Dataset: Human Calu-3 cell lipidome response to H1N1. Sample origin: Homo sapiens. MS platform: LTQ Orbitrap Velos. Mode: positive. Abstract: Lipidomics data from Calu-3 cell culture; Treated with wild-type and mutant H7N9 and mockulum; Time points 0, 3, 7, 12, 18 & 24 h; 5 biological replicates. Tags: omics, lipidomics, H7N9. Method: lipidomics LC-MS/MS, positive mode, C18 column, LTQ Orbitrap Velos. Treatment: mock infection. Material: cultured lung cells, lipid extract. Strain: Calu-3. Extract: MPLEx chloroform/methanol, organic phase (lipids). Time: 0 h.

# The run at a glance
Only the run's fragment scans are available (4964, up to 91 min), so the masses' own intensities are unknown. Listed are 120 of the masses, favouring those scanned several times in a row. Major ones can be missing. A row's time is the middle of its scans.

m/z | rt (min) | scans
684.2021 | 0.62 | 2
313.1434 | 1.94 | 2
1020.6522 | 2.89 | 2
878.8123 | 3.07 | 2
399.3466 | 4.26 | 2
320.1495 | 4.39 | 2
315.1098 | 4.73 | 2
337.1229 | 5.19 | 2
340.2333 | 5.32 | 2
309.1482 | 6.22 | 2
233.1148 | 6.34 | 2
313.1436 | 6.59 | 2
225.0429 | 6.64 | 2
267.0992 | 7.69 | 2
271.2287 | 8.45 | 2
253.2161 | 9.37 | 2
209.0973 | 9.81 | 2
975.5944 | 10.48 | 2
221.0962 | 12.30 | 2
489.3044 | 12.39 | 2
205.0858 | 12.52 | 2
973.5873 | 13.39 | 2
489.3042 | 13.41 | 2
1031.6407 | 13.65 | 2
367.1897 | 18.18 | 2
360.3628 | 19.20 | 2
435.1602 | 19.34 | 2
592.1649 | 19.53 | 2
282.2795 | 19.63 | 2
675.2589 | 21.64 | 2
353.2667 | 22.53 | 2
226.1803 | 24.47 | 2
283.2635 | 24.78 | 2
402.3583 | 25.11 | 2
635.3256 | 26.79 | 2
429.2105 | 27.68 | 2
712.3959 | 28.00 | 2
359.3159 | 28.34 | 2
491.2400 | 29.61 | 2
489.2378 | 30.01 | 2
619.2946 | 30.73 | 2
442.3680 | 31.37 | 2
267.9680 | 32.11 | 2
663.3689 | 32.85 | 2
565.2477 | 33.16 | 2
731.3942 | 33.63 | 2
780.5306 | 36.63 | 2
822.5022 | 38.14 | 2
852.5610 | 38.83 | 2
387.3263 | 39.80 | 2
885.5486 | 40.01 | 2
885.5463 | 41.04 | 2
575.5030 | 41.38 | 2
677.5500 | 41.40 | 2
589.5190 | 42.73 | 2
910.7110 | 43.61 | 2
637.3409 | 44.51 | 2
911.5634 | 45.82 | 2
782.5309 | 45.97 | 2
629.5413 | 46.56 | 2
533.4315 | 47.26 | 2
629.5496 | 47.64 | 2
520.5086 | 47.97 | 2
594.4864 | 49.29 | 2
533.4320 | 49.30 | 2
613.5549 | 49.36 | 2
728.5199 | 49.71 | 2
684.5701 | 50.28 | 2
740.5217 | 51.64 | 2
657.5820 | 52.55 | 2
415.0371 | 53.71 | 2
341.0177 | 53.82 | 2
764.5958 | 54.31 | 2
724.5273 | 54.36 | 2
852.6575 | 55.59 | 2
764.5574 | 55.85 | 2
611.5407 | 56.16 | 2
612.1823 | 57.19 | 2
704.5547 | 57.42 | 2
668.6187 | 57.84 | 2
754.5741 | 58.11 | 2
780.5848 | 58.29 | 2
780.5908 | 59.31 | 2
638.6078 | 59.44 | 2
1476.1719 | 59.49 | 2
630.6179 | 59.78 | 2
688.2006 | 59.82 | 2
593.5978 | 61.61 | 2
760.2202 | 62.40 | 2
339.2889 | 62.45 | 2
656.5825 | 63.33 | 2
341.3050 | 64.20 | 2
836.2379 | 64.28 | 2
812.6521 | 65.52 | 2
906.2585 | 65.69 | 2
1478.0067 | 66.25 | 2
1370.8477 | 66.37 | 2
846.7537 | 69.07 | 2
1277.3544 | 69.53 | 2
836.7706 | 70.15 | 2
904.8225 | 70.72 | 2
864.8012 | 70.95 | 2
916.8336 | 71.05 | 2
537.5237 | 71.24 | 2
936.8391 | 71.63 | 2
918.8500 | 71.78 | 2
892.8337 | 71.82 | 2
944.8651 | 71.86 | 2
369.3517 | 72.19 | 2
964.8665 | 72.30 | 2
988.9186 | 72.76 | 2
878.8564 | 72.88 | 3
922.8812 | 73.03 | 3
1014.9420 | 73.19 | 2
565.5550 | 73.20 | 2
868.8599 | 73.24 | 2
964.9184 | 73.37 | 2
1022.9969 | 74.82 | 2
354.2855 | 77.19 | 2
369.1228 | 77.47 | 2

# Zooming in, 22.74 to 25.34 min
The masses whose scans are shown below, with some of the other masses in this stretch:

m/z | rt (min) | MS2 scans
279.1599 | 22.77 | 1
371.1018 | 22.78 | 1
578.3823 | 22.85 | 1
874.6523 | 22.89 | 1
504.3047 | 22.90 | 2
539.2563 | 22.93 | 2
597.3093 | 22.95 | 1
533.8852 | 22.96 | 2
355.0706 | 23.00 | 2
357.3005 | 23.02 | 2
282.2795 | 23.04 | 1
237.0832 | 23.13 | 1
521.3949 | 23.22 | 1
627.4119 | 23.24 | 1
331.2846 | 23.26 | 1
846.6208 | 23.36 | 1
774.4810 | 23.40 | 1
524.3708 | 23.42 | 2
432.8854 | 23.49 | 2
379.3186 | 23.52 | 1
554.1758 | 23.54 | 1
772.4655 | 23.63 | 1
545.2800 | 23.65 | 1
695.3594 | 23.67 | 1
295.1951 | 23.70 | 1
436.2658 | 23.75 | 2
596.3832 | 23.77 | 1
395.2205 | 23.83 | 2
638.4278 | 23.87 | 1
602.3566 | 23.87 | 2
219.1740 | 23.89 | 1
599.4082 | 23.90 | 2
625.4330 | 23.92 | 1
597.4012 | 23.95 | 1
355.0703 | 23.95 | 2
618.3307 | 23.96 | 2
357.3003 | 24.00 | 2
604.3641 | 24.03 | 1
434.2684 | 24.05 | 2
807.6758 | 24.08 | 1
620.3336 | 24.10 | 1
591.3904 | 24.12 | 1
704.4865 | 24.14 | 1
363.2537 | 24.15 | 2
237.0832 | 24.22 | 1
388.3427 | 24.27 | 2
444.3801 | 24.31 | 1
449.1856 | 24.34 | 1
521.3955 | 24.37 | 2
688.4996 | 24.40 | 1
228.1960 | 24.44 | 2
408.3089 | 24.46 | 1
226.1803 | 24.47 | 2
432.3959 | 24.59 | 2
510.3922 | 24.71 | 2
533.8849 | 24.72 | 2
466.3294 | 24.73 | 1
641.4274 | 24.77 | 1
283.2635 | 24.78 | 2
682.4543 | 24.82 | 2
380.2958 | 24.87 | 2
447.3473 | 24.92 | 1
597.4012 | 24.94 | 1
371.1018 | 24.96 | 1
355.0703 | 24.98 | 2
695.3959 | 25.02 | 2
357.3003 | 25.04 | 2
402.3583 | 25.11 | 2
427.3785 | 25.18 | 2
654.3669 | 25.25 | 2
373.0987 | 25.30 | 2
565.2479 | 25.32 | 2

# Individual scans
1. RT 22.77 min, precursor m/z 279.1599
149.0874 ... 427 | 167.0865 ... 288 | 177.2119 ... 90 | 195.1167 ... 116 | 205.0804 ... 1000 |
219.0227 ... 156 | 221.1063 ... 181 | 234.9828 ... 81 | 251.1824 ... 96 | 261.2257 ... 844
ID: The ion is C16H23O4+. A better scan would help confirm this. Some main peaks are unassigned, so the spectrum may be mixed.

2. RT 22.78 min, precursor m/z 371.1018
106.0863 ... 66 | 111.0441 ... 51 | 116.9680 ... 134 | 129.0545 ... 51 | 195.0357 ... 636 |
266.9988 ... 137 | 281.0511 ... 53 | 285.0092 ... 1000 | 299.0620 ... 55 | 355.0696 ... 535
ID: Likely siloxane background ion. Confidence 0.95.

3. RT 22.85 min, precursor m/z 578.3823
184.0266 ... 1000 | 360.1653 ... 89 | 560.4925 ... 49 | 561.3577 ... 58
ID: Best ion formula, uncertain: C29H57NO8P+. A better scan would help confirm this.

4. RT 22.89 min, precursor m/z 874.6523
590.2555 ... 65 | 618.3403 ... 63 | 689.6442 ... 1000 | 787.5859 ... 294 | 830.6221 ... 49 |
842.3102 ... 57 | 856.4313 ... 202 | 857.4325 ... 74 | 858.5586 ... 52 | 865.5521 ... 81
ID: PS 42:1, C48H92NO10P, [M+H]+; phosphatidylserine by its class-specific fragments. Only the total of carbons and double bonds is known.
Peak assignments: 689.6442 C45H85O4+ (C3H8NO6P lost); 787.5859 C44H84O9P+ (C4H9NO lost)

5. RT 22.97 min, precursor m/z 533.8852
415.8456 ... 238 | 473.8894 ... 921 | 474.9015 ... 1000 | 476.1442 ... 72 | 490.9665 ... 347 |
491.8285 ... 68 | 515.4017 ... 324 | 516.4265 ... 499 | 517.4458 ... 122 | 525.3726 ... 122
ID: Likely inorganic or metal-containing ion. A better scan would help confirm this. Confidence 0.78.

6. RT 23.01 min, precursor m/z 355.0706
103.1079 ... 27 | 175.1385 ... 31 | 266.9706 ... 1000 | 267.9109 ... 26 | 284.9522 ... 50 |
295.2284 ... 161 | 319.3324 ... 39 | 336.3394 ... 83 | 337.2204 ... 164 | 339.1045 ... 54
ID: Likely siloxane background ion. A better scan would help confirm this. Confidence 0.93.

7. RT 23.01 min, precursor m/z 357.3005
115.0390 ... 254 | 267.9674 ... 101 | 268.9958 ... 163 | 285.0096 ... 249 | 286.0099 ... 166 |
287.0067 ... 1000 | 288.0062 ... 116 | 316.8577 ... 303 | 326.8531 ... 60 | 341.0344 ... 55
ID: Best ion formula, uncertain: C21H41O4+. A better scan would help confirm this.

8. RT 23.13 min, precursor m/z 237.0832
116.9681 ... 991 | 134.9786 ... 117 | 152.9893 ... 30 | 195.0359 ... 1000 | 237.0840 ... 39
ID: Likely inorganic or metal-containing ion. Confidence 0.93.

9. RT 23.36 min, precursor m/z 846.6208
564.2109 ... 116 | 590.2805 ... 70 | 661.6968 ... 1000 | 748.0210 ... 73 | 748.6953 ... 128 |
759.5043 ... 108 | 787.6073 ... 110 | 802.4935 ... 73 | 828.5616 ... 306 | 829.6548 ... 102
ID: Best ion formula, uncertain: C46H89NO10P+. A better scan would help confirm this. Some main peaks are unassigned, so the spectrum may be mixed.

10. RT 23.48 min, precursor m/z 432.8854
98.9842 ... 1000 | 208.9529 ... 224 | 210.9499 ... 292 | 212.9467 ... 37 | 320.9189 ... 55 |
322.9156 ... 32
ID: Likely inorganic or metal-containing ion. Confidence 0.80.

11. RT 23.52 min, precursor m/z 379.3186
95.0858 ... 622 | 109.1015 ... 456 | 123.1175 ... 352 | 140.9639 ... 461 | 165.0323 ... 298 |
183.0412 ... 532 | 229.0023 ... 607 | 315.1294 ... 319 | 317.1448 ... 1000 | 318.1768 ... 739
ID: By mass alone: 123.1175 C9H15+, 109.1015 C8H13+, 95.0858 C7H11+. Formula: undetermined. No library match.

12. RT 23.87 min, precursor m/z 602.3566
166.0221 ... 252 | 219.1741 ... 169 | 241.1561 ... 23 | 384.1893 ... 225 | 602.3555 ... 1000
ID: Likely Cn1c(=O)n(Cc2cc(C(C)(C)C)c(O)c(C(C)(C)C)c2)c(=O)n(Cc2cc(C(C)(C)C)c(O)c(C(C)(C)C)c2)c1=O (C34H49N3O5, [M+Na]+). Confidence 0.77.
Ranked candidates for C34H49N3O5 [M+Na]+: 77% Cn1c(=O)n(Cc2cc(C(C)(C)C)c(O)c(C(C)(C)C)c2)c(=O)n(Cc2cc(C(C)(C)C)c(O)c(C(C)(C)C)c2)c1=O; 23% not listed
Peak assignments: 166.0221 C4H5N3NaO3+; 219.1741 C15H23O+ (*Cc1cc(C(C)(C)C)c(O)c(C(C)(C)C)c1); 241.1561 C15H22NaO+; 384.1893 C19H27N3NaO4+; 602.3555 C34H49N3NaO5+ (precursor)

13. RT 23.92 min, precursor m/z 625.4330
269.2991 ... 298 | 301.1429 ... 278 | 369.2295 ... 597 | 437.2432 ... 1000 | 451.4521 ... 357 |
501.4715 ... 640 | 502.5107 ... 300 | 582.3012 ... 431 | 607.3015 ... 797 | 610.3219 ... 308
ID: Best ion formula, uncertain: C34H62N2O6P+. A better scan would help confirm this.

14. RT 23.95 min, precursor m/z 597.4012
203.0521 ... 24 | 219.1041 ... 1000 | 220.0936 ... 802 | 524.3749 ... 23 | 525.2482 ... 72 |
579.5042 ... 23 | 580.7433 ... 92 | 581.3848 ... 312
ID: Elutes with scan 12, and together they fit one molecule, C34H49N3O5, as [M+Na]+ there and [M+NH4]+ here. Likely Cn1c(=O)n(Cc2cc(C(C)(C)C)c(O)c(C(C)(C)C)c2)c(=O)n(Cc2cc(C(C)(C)C)c(O)c(C(C)(C)C)c2)c1=O (C34H49N3O5, [M+NH4]+). Confidence 0.73. Class: Benzene and substituted derivatives. This ion alone may not settle the call.
Peak assignments: 219.1041 C16H13N+•; 220.0936 C7H14N3O5+; 581.3848 C34H51N3O5+•

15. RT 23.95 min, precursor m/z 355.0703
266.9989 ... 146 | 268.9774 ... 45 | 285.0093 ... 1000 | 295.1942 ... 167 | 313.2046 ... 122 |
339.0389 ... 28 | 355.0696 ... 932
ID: Likely siloxane background ion. Confidence 0.95.

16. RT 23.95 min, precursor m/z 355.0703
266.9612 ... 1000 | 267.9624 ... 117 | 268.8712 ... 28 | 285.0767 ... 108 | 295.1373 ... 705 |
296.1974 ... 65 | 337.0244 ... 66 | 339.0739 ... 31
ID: Likely siloxane background ion. A better scan would help confirm this. Confidence 0.93.

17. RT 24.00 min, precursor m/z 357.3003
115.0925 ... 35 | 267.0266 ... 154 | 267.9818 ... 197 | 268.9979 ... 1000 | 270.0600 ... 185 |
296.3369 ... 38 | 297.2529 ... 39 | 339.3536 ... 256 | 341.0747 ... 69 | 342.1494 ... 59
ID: The ion is C21H41O4+. A better scan would help confirm this.

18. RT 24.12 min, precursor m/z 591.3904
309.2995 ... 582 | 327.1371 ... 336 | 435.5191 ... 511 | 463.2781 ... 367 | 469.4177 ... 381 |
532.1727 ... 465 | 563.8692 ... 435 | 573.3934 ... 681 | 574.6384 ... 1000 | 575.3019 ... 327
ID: Best ion formula, uncertain: C34H55O8+.

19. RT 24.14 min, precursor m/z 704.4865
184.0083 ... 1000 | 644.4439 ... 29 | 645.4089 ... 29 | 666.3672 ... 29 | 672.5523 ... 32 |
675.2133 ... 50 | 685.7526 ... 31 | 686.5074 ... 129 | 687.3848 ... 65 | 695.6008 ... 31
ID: Ranked ion formulas (unconfirmed): C37H71NO9P+, score 0.23. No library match.

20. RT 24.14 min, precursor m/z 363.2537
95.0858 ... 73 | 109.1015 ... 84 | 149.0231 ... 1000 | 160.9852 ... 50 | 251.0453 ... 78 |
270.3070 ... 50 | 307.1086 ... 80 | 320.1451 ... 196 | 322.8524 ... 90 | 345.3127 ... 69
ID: Best ion formula, uncertain: C22H35O4+. A better scan would help confirm this. Confidence 0.88.
Peak assignments: 95.0858 C7H11+; 109.1015 C8H13+; 149.0231 C8H5O3+

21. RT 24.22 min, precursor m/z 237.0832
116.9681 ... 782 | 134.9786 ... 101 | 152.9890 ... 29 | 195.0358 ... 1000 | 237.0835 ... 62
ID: Likely inorganic or metal-containing ion. Confidence 0.93.

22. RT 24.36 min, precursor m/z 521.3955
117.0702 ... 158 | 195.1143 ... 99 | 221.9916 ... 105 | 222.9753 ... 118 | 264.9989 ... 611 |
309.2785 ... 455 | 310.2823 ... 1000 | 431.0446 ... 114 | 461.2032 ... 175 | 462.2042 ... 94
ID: By mass alone: 117.0702 C9H9+. Formula: undetermined. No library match.

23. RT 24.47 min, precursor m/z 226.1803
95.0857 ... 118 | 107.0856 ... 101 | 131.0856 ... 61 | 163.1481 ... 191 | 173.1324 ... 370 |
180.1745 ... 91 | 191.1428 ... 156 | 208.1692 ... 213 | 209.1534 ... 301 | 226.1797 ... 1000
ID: The ion is C13H24NO2+. Confidence 1.00.
Peak assignments: 95.0857 C7H11+ (C6H13NO2 lost); 107.0856 C8H11+ (C5H13NO2 lost); 131.0856 C10H11+; 163.1481 C12H19+ (CH5NO2 lost); 173.1324 C13H17+ (2 H2O + NH3 lost); 180.1745 C12H22N+ (CH2O2 lost); 191.1428 C13H19O+ (H2O + NH3 lost); 208.1692 C13H22NO+ (H2O lost); 209.1534 C13H21O2+ (NH3 lost); 226.1797 C13H24NO2+ (precursor)

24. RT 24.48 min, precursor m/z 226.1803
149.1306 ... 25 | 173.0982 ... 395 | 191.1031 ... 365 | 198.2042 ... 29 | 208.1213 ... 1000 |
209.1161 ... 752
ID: Best ion formula, uncertain: C13H24NO2+. A better scan would help confirm this. Some main peaks are unassigned, so the spectrum may be mixed.

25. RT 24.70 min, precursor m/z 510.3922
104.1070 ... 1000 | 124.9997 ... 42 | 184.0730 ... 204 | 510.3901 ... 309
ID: Likely the lipid LPC O-18:0 (C26H56NO6P, [M+H]+). Confidence 0.75.
Peak assignments: 104.1070 C5H14NO+; 124.9997 C2H6O4P+; 184.0730 C5H15NO4P+; 510.3901 C26H57NO6P+ (precursor)

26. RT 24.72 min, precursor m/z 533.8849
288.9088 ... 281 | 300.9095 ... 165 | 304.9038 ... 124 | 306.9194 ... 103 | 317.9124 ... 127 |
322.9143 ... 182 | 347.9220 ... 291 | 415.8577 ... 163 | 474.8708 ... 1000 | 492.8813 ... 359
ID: Likely inorganic or metal-containing ion. Confidence 0.80.

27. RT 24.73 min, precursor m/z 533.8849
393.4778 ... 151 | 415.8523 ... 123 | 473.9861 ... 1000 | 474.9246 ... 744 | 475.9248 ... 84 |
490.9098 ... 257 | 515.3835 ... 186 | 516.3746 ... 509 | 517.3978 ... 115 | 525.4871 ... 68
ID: Likely inorganic or metal-containing ion. A better scan would help confirm this. Confidence 0.78.

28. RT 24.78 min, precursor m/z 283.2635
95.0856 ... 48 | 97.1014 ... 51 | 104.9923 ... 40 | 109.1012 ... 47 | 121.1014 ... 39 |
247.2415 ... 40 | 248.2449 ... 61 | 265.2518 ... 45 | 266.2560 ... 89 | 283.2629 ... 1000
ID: Ion C18H35O2+, likely [M+H]+ of C18H34O2; structure open. Confidence 0.73.
Peak assignments: 95.0856 C7H11+ (C11H24O2 lost); 97.1014 C7H13+ (C11H22O2 lost); 109.1012 C8H13+ (C10H22O2 lost); 121.1014 C9H13+; 247.2415 C18H31+ (2 H2O lost); 265.2518 C18H33O+ (H2O lost); 283.2629 C18H35O2+ (precursor)

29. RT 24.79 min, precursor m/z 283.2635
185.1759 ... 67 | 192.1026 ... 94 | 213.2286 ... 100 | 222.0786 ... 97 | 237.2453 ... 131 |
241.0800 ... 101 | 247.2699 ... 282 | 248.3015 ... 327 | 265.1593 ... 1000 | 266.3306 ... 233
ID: The ion is C18H35O2+. A better scan would help confirm this.

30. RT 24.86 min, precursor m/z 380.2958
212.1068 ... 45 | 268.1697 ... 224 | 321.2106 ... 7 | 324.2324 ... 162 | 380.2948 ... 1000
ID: Ion C26H38NO+, likely [M+H]+ of C26H37NO; structure open. Confidence 0.92.
Ranked candidates for C26H37NO [M+H]+: 22% 2-phenyl-N-(2,4,6-tritert-butylphenyl)acetamide, CC(C)(C)c1cc(C(C)(C)C)c(NC(=O)Cc2ccccc2)c(C(C)(C)C)c1; 4% Cc1ccc(C(=O)Nc2c(C(C)(C)C)cc(C(C)(C)C)cc2C(C)(C)C)cc1 (in silico); 74% not listed
Peak assignments: 212.1068 C14H14NO+ (C12H24 lost); 268.1697 C18H22NO+ (C8H16 lost); 324.2324 C22H30NO+ (C4H8 lost); 380.2948 C26H38NO+ (precursor)

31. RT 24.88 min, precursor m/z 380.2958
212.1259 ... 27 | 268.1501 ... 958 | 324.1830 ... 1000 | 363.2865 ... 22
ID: The ion is C26H38NO+. A better scan would help confirm this.

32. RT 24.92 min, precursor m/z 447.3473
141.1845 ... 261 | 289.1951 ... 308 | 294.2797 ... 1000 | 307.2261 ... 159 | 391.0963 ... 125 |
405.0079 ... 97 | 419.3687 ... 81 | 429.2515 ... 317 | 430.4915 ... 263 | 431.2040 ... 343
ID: Best ion formula, uncertain: C28H47O4+. Some main peaks are unassigned, so the spectrum may be mixed.

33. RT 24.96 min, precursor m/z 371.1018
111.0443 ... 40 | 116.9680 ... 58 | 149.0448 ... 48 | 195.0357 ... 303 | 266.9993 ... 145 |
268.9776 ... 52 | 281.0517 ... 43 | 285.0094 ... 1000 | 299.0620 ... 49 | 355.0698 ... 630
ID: Likely siloxane background ion. Confidence 0.95.

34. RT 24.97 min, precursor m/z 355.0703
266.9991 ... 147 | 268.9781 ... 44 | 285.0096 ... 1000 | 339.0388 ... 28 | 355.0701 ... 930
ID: Likely siloxane background ion. Confidence 0.95.

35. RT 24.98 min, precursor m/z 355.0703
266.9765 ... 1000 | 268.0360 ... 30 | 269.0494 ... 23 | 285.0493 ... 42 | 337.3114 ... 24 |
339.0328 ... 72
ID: Likely inorganic or metal-containing ion. Confidence 0.80.

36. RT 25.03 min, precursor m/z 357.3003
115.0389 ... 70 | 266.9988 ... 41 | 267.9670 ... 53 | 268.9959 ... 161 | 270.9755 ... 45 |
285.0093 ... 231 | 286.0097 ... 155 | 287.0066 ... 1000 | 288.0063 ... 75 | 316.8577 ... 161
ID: Best ion formula, uncertain: C21H41O4+. A better scan would help confirm this. Some main peaks are unassigned, so the spectrum may be mixed.

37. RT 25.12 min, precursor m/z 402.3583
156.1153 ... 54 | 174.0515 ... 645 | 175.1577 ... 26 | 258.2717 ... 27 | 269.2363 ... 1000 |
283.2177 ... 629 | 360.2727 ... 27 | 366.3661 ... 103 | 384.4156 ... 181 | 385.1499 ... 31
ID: Best ion formula, uncertain: C23H48NO4+.

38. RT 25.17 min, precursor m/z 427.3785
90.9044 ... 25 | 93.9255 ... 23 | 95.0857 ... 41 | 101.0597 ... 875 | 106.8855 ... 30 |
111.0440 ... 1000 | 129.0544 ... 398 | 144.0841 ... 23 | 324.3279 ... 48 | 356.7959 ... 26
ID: Ion C26H51O4+, likely [M+H]+ of C26H50O4; structure open. Confidence 0.98.
Ranked candidates for C26H50O4 [M+H]+: 21% bis(8-methylnonyl) hexanedioate, CC(C)CCCCCCCOC(=O)CCCCC(=O)OCCCCCCCC(C)C; 8% didecyl hexanedioate, CCCCCCCCCCOC(=O)CCCCC(=O)OCCCCCCCCCC; 3% bis(5-methyl-2-propan-2-ylhexyl) hexanedioate, CC(C)CCC(COC(=O)CCCCC(=O)OCC(CCC(C)C)C(C)C)C(C)C; 68% not listed
Peak assignments: 95.0857 C7H11+; 101.0597 C5H9O2+; 111.0440 C6H7O2+; 129.0544 C6H9O3+

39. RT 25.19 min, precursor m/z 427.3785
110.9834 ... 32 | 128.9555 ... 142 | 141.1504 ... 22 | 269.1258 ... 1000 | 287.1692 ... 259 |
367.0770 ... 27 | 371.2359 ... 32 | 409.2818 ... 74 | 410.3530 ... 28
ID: The ion is C26H51O4+. A better scan would help confirm this. Some main peaks are unassigned, so the spectrum may be mixed.

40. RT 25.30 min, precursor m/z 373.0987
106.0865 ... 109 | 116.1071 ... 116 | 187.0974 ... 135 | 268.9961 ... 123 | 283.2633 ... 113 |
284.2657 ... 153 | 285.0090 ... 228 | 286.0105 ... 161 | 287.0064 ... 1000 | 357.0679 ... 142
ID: By mass alone: 116.1071 C6H14NO+, 106.0865 C4H12NO2+. Formula: undetermined. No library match.

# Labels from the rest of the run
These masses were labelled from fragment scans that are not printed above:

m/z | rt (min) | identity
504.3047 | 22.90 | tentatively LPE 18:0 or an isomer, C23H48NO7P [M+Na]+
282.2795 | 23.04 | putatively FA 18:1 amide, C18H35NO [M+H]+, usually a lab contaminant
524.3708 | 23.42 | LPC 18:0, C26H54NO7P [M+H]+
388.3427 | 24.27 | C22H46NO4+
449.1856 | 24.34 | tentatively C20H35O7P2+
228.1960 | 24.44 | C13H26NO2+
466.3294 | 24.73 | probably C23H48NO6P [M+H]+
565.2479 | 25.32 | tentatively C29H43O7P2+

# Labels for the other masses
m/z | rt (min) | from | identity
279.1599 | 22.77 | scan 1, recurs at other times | probably C16H23O4+ (the spectrum may be mixed) (perhaps background, or a peak's tail)
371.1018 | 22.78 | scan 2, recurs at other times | probably a siloxane background ion (perhaps background, or a peak's tail)
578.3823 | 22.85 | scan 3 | tentatively C29H57NO8P+
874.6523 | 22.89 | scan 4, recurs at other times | PS 42:1, C48H92NO10P [M+H]+ (perhaps background, or a peak's tail)
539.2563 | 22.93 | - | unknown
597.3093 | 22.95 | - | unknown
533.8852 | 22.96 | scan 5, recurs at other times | probably an inorganic or metal-containing ion (perhaps background, or a peak's tail)
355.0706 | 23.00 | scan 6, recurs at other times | probably a siloxane background ion (perhaps background, or a peak's tail)
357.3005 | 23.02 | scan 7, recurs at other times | tentatively C21H41O4+ (perhaps background, or a peak's tail)
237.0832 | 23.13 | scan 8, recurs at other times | probably an inorganic or metal-containing ion (perhaps background, or a peak's tail)
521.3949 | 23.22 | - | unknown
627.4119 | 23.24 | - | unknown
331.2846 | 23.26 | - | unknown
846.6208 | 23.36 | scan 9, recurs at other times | tentatively C46H89NO10P+ (the spectrum may be mixed) (perhaps background, or a peak's tail)
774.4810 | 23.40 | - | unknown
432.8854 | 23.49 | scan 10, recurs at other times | probably an inorganic or metal-containing ion (perhaps background, or a peak's tail)
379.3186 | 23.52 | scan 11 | unknown
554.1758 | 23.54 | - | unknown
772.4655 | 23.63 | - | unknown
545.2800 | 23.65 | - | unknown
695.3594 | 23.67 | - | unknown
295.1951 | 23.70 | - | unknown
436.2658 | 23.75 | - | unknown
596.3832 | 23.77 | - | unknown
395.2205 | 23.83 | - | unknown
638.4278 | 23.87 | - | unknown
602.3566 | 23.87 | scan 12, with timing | probably [M+Na]+ of the molecule that gives 597.4012 (C34H49N3O5), usually a lab contaminant
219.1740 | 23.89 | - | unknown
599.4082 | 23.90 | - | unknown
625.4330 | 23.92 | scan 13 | tentatively C34H62N2O6P+
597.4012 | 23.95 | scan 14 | likely Cn1c(=O)n(Cc2cc(C(C)(C)C)c(O)c(C(C)(C)C)c2)c(=O)n(Cc2cc(C(C)(C)C)c(O)c(C(C)(C)C)c2)c1=O, C34H49N3O5 [M+NH4]+, usually a lab contaminant
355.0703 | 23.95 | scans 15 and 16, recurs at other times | probably a siloxane background ion (perhaps background, or a peak's tail)
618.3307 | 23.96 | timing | probably [M+K]+ of the molecule that gives 597.4012 (C34H49N3O5), usually a lab contaminant
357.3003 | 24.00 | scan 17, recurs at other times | probably C21H41O4+ (perhaps background, or a peak's tail)
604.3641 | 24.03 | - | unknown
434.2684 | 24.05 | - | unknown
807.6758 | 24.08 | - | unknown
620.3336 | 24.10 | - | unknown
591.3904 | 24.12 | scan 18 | tentatively C34H55O8+
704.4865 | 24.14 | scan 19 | unknown
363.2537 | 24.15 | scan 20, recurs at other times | tentatively C22H35O4+ (perhaps background, or a peak's tail)
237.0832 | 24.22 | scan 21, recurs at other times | probably an inorganic or metal-containing ion (perhaps background, or a peak's tail)
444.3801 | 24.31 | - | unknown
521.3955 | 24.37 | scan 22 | unknown
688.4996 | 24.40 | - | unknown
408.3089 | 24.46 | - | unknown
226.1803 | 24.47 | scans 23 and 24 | C13H24NO2+
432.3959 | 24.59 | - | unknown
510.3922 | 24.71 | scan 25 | likely LPC O-18:0, C26H56NO6P [M+H]+
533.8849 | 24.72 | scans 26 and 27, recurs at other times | probably an inorganic or metal-containing ion (perhaps background, or a peak's tail)
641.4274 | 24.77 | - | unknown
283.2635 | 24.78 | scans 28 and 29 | probably C18H34O2 [M+H]+
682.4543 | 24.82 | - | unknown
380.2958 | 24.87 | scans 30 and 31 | probably C26H37NO [M+H]+
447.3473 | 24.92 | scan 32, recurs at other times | tentatively C28H47O4+ (the spectrum may be mixed) (perhaps background, or a peak's tail)
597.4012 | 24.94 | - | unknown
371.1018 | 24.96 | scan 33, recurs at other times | probably a siloxane background ion (perhaps background, or a peak's tail)
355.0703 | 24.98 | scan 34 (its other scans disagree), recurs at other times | probably a siloxane background ion (perhaps background, or a peak's tail)
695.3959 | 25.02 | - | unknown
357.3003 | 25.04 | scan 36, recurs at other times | tentatively C21H41O4+ (the spectrum may be mixed) (perhaps background, or a peak's tail)
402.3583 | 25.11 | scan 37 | tentatively C23H48NO4+
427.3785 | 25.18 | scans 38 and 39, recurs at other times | probably C26H50O4 [M+H]+ (perhaps background, or a peak's tail)
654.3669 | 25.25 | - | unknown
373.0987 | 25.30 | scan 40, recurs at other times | unknown (perhaps background, or a peak's tail)

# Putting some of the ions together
- At 23.95 min, 3 masses probably come from one molecule, likely Cn1c(=O)n(Cc2cc(C(C)(C)C)c(O)c(C(C)(C)C)c2)c(=O)n(Cc2cc(C(C)(C)C)c(O)c(C(C)(C)C)c2)c1=O (C34H49N3O5), usually a lab contaminant: 597.4012 [M+NH4]+, 602.3566 [M+Na]+ and 618.3307 [M+K]+.